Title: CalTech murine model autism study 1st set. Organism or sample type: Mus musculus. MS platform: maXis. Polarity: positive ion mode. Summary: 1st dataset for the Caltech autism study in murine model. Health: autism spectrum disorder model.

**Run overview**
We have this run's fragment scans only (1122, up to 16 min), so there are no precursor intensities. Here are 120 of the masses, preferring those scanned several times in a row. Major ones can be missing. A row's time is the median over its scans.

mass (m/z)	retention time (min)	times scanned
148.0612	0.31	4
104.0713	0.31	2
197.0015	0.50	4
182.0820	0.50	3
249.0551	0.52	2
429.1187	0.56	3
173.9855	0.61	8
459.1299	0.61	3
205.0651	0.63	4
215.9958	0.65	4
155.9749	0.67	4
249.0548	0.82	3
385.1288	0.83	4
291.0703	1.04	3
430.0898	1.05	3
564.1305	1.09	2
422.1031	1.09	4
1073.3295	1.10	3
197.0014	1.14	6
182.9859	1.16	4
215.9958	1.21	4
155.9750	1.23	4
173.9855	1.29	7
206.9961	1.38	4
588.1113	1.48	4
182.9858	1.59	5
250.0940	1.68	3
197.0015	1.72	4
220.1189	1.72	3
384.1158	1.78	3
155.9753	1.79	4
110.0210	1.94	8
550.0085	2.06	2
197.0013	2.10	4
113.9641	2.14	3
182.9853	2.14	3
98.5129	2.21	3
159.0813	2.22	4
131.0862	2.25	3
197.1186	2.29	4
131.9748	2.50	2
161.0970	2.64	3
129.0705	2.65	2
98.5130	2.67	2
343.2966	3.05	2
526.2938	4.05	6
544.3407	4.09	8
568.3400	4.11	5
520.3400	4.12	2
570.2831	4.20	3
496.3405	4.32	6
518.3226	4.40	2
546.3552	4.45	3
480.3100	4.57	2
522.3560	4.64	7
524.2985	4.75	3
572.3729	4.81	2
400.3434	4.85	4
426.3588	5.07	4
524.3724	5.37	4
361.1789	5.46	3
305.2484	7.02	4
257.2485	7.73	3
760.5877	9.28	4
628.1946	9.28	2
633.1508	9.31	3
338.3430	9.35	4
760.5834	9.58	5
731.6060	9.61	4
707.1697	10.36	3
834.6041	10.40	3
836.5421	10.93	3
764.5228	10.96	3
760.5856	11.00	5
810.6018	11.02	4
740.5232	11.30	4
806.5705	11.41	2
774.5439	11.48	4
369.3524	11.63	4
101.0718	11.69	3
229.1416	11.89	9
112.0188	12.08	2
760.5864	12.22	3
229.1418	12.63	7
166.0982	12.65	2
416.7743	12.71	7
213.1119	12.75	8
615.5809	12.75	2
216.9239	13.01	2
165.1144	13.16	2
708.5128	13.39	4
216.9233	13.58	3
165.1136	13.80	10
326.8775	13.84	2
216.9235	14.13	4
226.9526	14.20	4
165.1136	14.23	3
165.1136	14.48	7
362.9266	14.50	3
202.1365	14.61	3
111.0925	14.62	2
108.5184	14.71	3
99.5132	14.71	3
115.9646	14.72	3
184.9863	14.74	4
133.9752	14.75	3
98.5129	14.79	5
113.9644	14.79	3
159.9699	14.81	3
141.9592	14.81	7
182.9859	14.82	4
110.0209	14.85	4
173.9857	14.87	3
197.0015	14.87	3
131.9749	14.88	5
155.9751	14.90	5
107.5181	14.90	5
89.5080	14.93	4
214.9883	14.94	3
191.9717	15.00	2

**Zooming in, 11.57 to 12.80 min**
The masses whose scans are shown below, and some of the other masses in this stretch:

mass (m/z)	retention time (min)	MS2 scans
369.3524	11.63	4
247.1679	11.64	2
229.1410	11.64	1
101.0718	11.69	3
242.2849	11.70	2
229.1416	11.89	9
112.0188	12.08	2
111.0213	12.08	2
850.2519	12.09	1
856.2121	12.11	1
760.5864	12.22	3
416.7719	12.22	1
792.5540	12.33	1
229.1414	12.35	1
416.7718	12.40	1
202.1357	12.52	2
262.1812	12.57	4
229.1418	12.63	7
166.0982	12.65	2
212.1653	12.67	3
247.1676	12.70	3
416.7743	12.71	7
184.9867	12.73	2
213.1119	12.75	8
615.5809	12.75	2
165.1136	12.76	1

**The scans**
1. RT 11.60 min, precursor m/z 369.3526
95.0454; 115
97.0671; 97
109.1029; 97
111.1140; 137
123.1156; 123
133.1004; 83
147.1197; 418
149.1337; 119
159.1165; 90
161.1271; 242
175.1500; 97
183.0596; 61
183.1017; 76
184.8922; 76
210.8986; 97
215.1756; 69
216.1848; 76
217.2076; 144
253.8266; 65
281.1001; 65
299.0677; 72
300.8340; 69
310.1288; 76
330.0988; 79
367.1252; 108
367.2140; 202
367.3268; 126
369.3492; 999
Composition C27H45+; not identified further. A better scan would help confirm this. Some main peaks are unassigned, so the spectrum may be mixed.

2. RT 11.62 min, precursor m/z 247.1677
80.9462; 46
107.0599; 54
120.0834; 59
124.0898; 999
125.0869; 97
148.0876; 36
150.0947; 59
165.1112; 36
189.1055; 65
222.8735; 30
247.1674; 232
Tentative composition C12H19N6+. A better scan would help confirm this. Some main peaks are unassigned, so the spectrum may be mixed.

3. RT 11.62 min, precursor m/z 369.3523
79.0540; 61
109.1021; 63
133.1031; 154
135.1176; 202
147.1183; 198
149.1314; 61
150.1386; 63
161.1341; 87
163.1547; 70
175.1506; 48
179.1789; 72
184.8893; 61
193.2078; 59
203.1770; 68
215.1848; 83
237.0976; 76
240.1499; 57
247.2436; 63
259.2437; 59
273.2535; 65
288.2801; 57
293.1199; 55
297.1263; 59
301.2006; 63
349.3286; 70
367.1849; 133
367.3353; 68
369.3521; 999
Tentative composition C27H45+.

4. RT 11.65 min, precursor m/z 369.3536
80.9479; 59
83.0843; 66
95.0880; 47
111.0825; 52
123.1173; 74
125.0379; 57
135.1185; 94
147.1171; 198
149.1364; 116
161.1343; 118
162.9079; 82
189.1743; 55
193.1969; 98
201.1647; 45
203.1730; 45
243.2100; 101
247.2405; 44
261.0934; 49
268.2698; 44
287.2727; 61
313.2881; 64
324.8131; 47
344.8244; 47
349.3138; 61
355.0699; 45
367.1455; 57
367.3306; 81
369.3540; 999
Fragments with one fitting formula: 147.1171 C11H15+, 123.1173 C9H15+, 83.0843 C6H11+.

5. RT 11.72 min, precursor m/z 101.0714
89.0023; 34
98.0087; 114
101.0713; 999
Tentative composition C4H9N2O+. A better scan would help confirm this.

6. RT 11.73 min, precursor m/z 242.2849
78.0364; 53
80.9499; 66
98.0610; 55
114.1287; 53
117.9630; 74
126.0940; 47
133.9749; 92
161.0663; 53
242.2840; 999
Tentative composition C16H36N+.

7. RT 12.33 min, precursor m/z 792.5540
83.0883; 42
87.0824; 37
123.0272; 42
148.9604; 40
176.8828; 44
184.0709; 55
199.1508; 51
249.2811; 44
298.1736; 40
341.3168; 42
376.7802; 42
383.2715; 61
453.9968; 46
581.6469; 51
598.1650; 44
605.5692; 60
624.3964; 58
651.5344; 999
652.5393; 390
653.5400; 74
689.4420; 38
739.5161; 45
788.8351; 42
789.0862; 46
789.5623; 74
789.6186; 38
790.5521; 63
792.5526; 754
Composition C45H79NO8P+; not identified further.
Peak formulas, by exact mass:
  792.5526 C45H79NO8P+ (precursor)
  651.5344 C43H71O4+
  624.3964 C34H59NO7P+
  341.3168 C25H41+
  123.0272 C3H7O5+

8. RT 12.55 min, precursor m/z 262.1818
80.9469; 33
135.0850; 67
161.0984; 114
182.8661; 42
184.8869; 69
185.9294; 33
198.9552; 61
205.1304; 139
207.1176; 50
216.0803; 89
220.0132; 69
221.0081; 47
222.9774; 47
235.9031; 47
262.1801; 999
Tentative composition C16H24NO2+. A better scan would help confirm this.

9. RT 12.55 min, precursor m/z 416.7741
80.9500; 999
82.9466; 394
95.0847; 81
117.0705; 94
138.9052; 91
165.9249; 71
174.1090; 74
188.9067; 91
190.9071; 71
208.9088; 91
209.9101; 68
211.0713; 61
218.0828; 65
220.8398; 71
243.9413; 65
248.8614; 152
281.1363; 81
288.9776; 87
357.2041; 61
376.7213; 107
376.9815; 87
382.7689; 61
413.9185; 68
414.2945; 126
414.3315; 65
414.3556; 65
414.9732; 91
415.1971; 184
Fragments with one fitting formula: 117.0705 C9H9+, 95.0847 C7H11+.

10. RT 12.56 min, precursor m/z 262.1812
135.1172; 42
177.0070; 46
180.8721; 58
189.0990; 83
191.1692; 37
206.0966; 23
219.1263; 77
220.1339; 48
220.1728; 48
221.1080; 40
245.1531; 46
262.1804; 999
Tentative composition C16H24NO2+. A better scan would help confirm this.

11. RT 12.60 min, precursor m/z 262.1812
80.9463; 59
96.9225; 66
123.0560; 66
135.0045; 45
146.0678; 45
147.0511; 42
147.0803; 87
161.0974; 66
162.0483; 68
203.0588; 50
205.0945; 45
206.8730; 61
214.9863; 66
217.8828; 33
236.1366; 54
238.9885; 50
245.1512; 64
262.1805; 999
Tentative composition C16H24NO2+. A better scan would help confirm this.

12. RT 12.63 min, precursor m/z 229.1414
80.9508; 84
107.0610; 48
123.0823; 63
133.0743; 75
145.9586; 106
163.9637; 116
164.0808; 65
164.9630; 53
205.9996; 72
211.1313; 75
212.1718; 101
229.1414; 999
Tentative composition C12H21O4+. A better scan would help confirm this.

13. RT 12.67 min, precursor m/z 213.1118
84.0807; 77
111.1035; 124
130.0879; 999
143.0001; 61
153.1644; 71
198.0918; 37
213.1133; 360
Fragments with one fitting formula: 84.0807 C5H10N+.

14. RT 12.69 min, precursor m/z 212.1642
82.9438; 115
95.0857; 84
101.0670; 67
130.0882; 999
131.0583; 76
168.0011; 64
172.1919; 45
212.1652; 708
Tentative composition C12H22NO2+.

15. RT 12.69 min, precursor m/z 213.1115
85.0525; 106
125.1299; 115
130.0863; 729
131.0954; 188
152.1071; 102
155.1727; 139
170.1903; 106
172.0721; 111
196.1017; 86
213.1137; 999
Fragments with one fitting formula: 152.1071 C9H14NO+.

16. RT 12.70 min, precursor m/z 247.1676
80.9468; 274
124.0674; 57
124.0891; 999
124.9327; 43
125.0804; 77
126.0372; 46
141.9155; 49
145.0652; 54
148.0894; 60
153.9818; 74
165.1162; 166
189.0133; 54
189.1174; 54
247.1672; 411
Tentative composition C12H19N6+. A better scan would help confirm this. Some main peaks are unassigned, so the spectrum may be mixed.

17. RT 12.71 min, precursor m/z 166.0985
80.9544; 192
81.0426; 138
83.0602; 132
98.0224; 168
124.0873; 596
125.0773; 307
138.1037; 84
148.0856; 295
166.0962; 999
C8H12N3O+; most likely C8H11N3O as [M+H]+. No structure assigned. A better scan would help confirm this.
Peak formulas, by exact mass:
  166.0962 C8H12N3O+ (precursor)
  148.0856 C8H10N3+
  124.0873 C6H10N3+
  83.0602 C4H7N2+
Ranked candidates for C8H11N3O [M+H]+:
  13% N-(4,6-dimethylpyrimidin-2-yl)acetamide, CC(=O)Nc1nc(C)cc(C)n1
  87% not listed

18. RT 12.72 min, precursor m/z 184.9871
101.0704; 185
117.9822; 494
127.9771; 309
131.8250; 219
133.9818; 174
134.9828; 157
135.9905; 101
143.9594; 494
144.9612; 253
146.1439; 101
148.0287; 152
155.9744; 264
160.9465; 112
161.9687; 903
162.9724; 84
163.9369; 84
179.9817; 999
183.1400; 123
Reads as inorganic or metal-containing ion. A better scan would help confirm this.

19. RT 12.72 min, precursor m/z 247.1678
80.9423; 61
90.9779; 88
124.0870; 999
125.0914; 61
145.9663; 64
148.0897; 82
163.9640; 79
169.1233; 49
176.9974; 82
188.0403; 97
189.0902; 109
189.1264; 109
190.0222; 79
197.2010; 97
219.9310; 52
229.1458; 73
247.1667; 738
Tentative composition C12H19N6+. A better scan would help confirm this.
Peak formulas, by exact mass:
  247.1667 C12H19N6+ (precursor)
  189.1264 C11H15N3+•
  124.0870 C6H10N3+

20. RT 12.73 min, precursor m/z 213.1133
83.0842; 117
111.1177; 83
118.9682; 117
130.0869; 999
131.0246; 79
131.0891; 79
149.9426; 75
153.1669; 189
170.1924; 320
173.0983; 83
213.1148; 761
Fragments with one fitting formula: 83.0842 C6H11+.

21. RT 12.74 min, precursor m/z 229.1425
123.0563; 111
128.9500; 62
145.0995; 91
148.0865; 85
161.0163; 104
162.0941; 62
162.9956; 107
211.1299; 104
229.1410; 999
Tentative composition C12H21O4+. A better scan would help confirm this.

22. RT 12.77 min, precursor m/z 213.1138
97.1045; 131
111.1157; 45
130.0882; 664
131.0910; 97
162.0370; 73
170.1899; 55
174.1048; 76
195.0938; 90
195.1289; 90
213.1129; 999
Fragments with one fitting formula: 111.1157 C8H15+.

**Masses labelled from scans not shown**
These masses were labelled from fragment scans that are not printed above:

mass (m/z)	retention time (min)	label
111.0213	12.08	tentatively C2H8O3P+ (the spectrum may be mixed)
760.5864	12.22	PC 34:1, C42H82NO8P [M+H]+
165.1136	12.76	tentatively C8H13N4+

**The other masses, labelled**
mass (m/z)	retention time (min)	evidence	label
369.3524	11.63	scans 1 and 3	probably C27H45+ (the spectrum may be mixed)
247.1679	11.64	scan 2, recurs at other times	tentatively C12H19N6+ (the spectrum may be mixed) (perhaps background, or a peak's tail)
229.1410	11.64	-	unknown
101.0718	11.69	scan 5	tentatively C4H9N2O+
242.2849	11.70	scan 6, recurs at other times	tentatively C16H36N+ (perhaps background, or a peak's tail)
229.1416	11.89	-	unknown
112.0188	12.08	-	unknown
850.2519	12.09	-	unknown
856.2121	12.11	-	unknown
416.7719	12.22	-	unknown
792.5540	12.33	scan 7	C45H79NO8P+
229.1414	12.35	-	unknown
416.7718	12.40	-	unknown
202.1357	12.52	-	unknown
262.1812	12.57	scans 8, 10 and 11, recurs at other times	tentatively C16H24NO2+ (perhaps background, or a peak's tail)
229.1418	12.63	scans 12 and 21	tentatively C12H21O4+
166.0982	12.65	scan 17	probably C8H11N3O [M+H]+
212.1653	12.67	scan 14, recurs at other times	tentatively C12H22NO2+ (perhaps background, or a peak's tail)
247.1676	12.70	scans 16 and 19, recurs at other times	tentatively C12H19N6+ (the spectrum may be mixed) (perhaps background, or a peak's tail)
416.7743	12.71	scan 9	unknown
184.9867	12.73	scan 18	probably an inorganic or metal-containing ion
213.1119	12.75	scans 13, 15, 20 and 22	unknown
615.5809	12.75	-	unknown